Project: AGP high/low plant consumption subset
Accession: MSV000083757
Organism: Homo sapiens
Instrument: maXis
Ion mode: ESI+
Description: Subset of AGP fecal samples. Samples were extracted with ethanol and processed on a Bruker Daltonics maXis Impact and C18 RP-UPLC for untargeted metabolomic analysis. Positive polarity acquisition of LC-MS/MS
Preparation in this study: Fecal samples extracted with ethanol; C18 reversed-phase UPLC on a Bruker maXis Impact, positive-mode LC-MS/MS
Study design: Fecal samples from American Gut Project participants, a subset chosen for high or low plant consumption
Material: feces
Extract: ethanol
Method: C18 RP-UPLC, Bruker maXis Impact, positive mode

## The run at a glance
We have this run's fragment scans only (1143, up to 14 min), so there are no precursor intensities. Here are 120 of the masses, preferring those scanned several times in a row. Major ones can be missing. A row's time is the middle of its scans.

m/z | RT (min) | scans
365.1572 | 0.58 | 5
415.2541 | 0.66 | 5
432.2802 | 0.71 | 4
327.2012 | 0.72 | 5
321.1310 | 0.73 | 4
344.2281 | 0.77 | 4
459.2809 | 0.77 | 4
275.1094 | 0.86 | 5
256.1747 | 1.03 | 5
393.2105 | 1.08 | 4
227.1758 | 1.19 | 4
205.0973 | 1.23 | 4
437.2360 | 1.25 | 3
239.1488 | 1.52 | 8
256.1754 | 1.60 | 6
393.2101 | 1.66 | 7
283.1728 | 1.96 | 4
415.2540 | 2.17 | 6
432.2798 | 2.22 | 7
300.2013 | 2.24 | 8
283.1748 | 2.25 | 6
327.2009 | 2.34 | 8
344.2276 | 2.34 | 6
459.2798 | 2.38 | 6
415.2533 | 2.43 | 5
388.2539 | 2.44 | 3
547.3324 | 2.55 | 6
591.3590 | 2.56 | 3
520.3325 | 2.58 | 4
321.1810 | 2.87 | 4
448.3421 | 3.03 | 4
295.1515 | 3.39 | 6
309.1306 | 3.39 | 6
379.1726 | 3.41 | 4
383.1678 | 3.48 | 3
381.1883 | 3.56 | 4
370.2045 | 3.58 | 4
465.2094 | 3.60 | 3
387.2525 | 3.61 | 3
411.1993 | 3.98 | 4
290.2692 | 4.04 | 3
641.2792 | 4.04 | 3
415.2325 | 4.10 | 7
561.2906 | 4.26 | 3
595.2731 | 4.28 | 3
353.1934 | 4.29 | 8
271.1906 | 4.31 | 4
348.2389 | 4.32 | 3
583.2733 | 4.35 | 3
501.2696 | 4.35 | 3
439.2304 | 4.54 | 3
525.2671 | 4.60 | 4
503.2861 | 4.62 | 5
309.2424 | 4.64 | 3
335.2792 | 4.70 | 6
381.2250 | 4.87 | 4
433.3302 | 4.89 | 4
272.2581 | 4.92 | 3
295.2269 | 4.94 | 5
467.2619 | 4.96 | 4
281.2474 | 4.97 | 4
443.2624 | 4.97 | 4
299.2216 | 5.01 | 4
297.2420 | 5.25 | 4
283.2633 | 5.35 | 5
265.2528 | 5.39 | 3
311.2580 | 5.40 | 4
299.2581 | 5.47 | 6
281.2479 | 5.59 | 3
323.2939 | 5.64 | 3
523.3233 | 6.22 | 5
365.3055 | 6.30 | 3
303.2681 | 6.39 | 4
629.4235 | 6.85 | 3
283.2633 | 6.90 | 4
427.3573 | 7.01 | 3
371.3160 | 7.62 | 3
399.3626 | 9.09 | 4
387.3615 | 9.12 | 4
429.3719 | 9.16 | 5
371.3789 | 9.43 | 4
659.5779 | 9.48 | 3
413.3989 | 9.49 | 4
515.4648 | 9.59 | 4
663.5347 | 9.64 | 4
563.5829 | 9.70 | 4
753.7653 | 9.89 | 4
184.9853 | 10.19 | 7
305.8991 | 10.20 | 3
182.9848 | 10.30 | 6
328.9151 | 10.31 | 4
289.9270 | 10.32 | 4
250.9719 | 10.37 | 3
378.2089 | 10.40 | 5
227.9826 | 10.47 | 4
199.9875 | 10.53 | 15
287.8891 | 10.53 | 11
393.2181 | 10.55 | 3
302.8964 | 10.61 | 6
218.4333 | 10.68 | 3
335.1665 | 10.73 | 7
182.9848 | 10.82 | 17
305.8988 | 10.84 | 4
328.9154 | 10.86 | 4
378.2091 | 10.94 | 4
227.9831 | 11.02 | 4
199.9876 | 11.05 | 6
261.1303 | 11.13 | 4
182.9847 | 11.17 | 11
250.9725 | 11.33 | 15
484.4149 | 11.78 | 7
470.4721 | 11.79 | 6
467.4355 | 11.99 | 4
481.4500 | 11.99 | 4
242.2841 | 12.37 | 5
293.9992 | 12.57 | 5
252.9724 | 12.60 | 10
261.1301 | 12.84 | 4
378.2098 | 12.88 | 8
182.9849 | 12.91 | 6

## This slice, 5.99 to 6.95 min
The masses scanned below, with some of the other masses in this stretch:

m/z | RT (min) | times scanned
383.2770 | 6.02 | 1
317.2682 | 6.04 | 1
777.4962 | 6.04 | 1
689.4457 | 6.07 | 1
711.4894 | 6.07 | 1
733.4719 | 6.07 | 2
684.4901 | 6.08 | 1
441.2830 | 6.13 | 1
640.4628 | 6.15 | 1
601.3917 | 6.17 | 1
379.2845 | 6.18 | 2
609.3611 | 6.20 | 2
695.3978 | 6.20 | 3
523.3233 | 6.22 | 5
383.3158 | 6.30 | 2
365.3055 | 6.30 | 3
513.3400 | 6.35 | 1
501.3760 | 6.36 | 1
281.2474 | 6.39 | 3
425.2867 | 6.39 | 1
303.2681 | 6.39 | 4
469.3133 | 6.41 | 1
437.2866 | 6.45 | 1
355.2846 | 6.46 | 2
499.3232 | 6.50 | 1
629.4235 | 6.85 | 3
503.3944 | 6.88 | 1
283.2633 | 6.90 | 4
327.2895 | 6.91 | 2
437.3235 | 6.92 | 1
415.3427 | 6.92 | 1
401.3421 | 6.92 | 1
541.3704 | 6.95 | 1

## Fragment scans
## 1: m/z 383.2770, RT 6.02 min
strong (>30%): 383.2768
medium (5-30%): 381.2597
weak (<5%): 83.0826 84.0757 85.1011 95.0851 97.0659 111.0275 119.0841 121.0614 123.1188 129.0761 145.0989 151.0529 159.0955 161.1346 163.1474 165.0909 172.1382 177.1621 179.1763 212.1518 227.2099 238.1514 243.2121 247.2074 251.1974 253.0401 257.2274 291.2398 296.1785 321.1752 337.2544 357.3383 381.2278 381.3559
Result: Small ions: 165.0909 C10H13O2+, 163.1474 C12H19+, 95.0851 C7H11+, 85.1011 C6H13+. No confident formula. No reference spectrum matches.

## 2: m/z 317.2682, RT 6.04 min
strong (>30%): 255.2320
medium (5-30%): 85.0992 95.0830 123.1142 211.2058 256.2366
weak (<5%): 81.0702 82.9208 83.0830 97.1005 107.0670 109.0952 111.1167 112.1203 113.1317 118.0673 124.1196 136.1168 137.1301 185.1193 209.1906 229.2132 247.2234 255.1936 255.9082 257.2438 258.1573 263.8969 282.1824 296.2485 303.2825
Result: Ion formula C18H37O4+; adduct and structure open. A better scan would help confirm this.

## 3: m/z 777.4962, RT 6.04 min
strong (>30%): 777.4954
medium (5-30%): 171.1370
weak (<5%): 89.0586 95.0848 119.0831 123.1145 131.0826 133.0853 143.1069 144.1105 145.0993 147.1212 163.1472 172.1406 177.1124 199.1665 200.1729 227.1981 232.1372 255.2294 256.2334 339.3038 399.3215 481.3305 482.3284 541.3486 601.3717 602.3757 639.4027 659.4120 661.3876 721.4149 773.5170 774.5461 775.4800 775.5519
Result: Small ions: 171.1370 C10H19O2+, 163.1472 C12H19+, 133.0853 C6H13O3+, 95.0848 C7H11+. Possible markers: 133.0853 (polyethylene glycol unit). No confident formula. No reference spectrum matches.

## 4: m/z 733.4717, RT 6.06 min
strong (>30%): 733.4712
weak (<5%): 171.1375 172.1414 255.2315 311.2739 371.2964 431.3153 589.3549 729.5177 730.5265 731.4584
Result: Likely formula C36H70O13 ([M+Na]+, ion C36H70NaO13+).

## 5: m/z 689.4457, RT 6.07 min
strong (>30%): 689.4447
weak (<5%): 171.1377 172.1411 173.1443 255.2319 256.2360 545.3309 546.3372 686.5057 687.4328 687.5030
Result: Ion formula probably C34H66NaO12+. Another ion of the same compound would help confirm this.

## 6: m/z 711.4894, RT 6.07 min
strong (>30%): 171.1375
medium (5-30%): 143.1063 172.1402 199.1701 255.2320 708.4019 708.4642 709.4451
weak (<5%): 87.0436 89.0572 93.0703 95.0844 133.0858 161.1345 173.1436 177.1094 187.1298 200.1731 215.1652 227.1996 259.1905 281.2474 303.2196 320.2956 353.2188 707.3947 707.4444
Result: Appears at about the same time as scan 4, and the two masses fit one molecule, C36H70O13, as [M+Na]+ there and [M+H]+ here. So this ion is probably C36H71O13+.
Annotated peaks: 171.1375 C10H19O2+; 143.1063 C8H15O2+
Ranked candidates: 28% CCCCC(CC)C(=O)OCCOCCOCCOCCOCCOCCOCCOCCOCCOCCOC(=O)C(CC)CCCC as [M+H]+; 25% CCCCCCCC(=O)OCCOCCOCCOCCOCCOCCOCCOCCOCCOCCOC(=O)CCCCCCC as [M+H]+; 10% CCCCCCCC(=O)OCCOCCOCCOCCOCCOCCOCCOCCOCCOCCOC(=O)C(CC)CCCC as [M+H]+; 9% CCCCCCCC(=O)OCCOCCOCCOCCOCCOCCOCCOCCOCCOCCOCCOCCOCCCC as [M+H-H2O]+; 28% other

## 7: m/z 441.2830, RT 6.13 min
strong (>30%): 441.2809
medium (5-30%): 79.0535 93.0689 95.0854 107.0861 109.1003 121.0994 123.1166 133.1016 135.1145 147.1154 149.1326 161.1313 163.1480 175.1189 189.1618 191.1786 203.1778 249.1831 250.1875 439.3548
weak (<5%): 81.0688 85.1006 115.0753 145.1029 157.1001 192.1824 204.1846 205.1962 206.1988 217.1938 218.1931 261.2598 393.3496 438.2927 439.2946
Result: Small ions: 163.1480 C12H19+, 161.1313 C12H17+, 157.1001 C12H13+, 123.1166 C9H15+, 115.0753 C6H11O2+, 109.1003 C8H13+, 95.0854 C7H11+, 93.0689 C7H9+, 85.1006 C6H13+, 79.0535 C6H7+. No confident formula. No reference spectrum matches.

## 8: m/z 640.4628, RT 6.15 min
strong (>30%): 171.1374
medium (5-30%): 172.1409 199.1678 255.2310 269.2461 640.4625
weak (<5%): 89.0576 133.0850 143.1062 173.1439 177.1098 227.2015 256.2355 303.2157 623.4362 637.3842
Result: Likely formula C32H62O11 ([M+NH4]+, ion C32H66NO11+). Confidence 0.95. Likely class: Fatty Acyls.
Annotated peaks: 640.4625 precursor; 269.2461 C17H33O2+; 255.2310 C16H31O2+; 199.1678 C12H23O2+; 171.1374 C10H19O2+; 143.1062 C8H15O2+
Ranked candidates for C32H62O11 [M+NH4]+: 49% CCCCCCCC(=O)OCCOCCOCCOCCOCCOCCOCCOCCOC(=O)CCCCCCC; 5% CCCCCCCC(=O)OCCOCCOCCOCCOCCOCCOCCOCCOC(=O)C(CC)CCCC; 46% other

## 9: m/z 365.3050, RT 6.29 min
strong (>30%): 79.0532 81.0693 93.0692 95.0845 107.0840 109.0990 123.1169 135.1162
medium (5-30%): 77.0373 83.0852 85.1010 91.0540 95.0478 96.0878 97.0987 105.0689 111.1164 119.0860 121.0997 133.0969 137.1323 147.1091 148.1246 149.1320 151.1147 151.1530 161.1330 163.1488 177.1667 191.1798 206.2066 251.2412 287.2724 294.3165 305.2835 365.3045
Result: Ion formula C23H41O3+; adduct and structure open. Confidence 1.00.
Annotated peaks: 365.3045 precursor; 305.2835 C21H37O+ loss of C2H4O2; 287.2724 C21H35+ loss of C2H6O3; 149.1320 C11H17+; 137.1323 C10H17+; 135.1162 C10H15+; 123.1169 C9H15+; 121.0997 C9H13+; 111.1164 C8H15+; 107.0840 C8H11+; 105.0689 C8H9+; 95.0845 C7H11+; 95.0478 C6H7O+; 93.0692 C7H9+; 91.0540 C7H7+; 85.1010 C6H13+; 83.0852 C6H11+; 81.0693 C6H9+; 79.0532 C6H7+; 77.0373 C6H5+

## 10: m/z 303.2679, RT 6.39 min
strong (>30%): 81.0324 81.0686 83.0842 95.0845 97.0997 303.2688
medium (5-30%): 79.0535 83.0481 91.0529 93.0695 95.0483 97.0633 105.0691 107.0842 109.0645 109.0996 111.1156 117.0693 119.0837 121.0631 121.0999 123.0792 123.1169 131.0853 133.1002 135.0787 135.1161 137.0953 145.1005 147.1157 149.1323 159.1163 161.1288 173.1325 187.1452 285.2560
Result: Precursor loses H2O to 285.2560. Small ions: 159.1163 C12H15+, 149.1323 C11H17+, 147.1157 C11H15+, 145.1005 C11H13+, 137.0953 C9H13O+, 135.1161 C10H15+, 133.1002 C10H13+, 131.0853 C10H11+, 117.0693 C9H9+, 109.0645 C7H9O+, 105.0691 C8H9+, 95.0845 C7H11+, 93.0695 C7H9+, 79.0535 C6H7+. No confident formula. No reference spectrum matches.

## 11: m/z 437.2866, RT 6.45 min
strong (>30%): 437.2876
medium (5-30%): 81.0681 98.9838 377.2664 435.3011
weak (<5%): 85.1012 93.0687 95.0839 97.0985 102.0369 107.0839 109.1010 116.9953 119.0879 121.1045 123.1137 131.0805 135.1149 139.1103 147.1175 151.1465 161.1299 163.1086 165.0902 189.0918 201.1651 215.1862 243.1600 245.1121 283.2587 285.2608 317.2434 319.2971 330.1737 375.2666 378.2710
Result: Ion formula probably C23H42NaO6+. Confidence 0.83.
Annotated peaks: 437.2876 precursor; 377.2664 C23H37O4+; 319.2971 C22H39O+; 317.2434 C19H34NaO2+; 165.0902 C10H13O2+; 163.1086 C9H16NaO+; 151.1465 C11H19+; 139.1103 C9H15O+; 109.1010 C8H13+; 93.0687 C7H9+; 85.1012 C6H13+

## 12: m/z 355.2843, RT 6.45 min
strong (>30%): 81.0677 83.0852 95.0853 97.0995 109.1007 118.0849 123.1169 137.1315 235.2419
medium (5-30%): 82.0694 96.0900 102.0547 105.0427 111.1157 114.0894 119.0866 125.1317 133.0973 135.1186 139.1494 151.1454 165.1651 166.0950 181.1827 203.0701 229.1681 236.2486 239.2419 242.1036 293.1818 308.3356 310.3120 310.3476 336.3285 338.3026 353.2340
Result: Ion formula C21H39O4+; adduct and structure open. Confidence 0.98.
Annotated peaks: 137.1315 C10H17+; 125.1317 C9H17+; 123.1169 C9H15+; 111.1157 C8H15+; 109.1007 C8H13+; 95.0853 C7H11+; 83.0852 C6H11+

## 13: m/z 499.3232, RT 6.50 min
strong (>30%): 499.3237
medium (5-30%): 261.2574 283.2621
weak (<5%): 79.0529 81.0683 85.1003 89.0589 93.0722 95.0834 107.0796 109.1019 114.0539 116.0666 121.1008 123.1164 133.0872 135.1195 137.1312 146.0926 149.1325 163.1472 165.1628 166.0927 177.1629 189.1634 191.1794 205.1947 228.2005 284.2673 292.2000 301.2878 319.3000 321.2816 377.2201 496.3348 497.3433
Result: Small ions: 165.1628 C12H21+, 163.1472 C12H19+, 137.1312 C10H17+, 123.1164 C9H15+, 121.1008 C9H13+, 114.0539 C5H8NO2+, 89.0589 C4H9O2+, 85.1003 C6H13+. No confident formula. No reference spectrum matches.

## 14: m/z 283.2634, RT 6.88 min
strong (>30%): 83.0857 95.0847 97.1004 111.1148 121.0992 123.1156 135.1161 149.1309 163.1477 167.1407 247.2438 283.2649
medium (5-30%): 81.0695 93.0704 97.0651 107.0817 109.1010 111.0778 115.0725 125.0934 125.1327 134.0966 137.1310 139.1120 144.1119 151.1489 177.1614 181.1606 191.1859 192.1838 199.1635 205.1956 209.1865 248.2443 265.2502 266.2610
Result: Small ions: 109.1010 C8H13+, 97.1004 C7H13+, 95.0847 C7H11+, 83.0857 C6H11+, 81.0695 C6H9+. No confident formula. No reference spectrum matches.

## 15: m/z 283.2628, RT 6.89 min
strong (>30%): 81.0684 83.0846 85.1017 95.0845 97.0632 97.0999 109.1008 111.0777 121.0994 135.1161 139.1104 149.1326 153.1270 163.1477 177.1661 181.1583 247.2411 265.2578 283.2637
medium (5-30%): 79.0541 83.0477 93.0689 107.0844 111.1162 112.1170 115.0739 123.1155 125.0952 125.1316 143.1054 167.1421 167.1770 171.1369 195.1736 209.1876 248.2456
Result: Ion formula C18H35O2+; adduct and structure open. Confidence 1.00.
Annotated peaks: 283.2637 precursor; 247.2411 C18H31+ loss of 2 H2O; 195.1736 C13H23O+ loss of C5H12O; 181.1583 C12H21O+; 171.1369 C10H19O2+; 167.1421 C11H19O+; 153.1270 C10H17O+; 149.1326 C11H17+; 143.1054 C8H15O2+; 139.1104 C9H15O+; 135.1161 C10H15+; 125.1316 C9H17+; 125.0952 C8H13O+; 123.1155 C9H15+; 115.0739 C6H11O2+; 111.1162 C8H15+; 109.1008 C8H13+; 107.0844 C8H11+; 97.0999 C7H13+; 95.0845 C7H11+; 93.0689 C7H9+; 85.1017 C6H13+; 83.0846 C6H11+; 79.0541 C6H7+

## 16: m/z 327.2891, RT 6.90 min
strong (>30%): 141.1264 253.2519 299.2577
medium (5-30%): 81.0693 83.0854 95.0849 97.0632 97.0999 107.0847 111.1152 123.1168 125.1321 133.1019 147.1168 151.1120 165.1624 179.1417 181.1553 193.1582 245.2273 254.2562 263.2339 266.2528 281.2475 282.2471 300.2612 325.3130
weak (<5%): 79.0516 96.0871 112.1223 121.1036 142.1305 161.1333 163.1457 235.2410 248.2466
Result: Likely formula C20H38O3 ([M+H]+, ion C20H39O3+). Confidence 0.98.
Annotated peaks: 299.2577 C18H35O3+ loss of C2H4; 253.2519 C17H33O+ loss of C3H6O2; 235.2410 C17H31+ loss of C3H8O3; 179.1417 C12H19O+; 165.1624 C12H21+; 151.1120 C10H15O+; 147.1168 C11H15+; 141.1264 C9H17O+; 125.1321 C9H17+; 123.1168 C9H15+; 107.0847 C8H11+; 97.0999 C7H13+; 95.0849 C7H11+; 83.0854 C6H11+; 81.0693 C6H9+
Ranked candidates for C20H38O3 [M+H]+: 25% ethyl 10-oxooctadecanoate, CCCCCCCCC(=O)CCCCCCCCC(=O)OCC; 75% other

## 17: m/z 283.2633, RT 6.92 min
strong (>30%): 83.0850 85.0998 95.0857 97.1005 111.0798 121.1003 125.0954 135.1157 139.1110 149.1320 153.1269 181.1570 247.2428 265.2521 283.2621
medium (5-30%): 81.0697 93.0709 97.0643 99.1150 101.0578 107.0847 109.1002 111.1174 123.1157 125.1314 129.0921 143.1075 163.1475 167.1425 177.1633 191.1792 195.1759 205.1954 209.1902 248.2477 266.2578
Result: Ion formula C18H35O2+; adduct and structure open. Confidence 1.00.
Annotated peaks: 283.2621 precursor; 265.2521 C18H33O+ loss of H2O; 181.1570 C12H21O+; 167.1425 C11H19O+; 153.1269 C10H17O+; 149.1320 C11H17+; 139.1110 C9H15O+; 135.1157 C10H15+; 125.1314 C9H17+; 125.0954 C8H13O+; 123.1157 C9H15+; 121.1003 C9H13+; 111.0798 C7H11O+; 109.1002 C8H13+; 107.0847 C8H11+; 97.1005 C7H13+; 97.0643 C6H9O+; 95.0857 C7H11+; 83.0850 C6H11+; 81.0697 C6H9+

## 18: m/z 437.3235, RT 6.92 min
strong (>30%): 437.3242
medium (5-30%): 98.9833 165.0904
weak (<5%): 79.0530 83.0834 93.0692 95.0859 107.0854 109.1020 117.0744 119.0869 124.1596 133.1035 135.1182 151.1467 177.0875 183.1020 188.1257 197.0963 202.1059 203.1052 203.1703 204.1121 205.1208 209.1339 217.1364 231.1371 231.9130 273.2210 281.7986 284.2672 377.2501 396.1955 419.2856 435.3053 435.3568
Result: Ion formula probably C24H46NaO5+. Another ion of the same compound would help confirm this. Confidence 0.52.
Annotated peaks: 437.3242 precursor; 205.1208 C13H17O2+; 177.0875 C9H14NaO2+; 165.0904 C10H13O2+; 151.1467 C11H19+; 107.0854 C8H11+; 95.0859 C7H11+; 93.0692 C7H9+; 79.0530 C6H7+

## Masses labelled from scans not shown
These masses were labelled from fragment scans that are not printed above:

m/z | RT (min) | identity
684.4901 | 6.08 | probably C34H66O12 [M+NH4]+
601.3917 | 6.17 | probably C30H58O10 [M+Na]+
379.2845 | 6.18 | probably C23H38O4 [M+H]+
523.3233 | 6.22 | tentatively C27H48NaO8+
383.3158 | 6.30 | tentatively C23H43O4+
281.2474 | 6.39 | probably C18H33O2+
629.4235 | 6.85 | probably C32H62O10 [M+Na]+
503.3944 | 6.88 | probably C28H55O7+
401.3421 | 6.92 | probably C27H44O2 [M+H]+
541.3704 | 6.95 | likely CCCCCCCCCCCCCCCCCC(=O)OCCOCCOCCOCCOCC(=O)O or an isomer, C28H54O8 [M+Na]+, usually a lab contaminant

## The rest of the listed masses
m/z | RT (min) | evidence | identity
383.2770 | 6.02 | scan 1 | unlabelled
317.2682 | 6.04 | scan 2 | probably C18H37O4+
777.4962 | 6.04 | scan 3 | unlabelled
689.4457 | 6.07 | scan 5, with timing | probably [M+Na]+ of the molecule that gives 684.4901 (C34H66O12)
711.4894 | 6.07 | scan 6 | probably C36H70O13 [M+H]+
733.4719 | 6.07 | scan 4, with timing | probably [M+Na]+ of the molecule that gives 711.4894 (C36H70O13)
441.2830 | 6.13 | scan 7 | unlabelled
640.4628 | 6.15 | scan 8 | probably C32H62O11 [M+NH4]+
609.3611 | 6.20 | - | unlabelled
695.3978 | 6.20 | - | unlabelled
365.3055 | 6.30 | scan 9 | C23H41O3+
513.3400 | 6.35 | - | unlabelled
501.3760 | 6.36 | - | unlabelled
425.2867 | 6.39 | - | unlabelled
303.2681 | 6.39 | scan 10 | unlabelled
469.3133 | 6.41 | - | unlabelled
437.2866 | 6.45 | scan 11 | tentatively C23H42NaO6+
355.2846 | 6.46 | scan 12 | C21H39O4+
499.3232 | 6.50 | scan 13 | unlabelled
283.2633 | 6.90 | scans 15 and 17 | C18H35O2+
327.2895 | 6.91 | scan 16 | probably C20H38O3 [M+H]+
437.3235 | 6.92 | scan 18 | tentatively C24H46NaO5+
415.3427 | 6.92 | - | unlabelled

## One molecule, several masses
- At 6.07 min, 2 masses probably come from one molecule, C36H70O13: 711.4894 [M+H]+ and 733.4719 [M+Na]+.
- At 6.08 min, 2 masses probably come from one molecule, C34H66O12: 684.4901 [M+NH4]+ and 689.4457 [M+Na]+.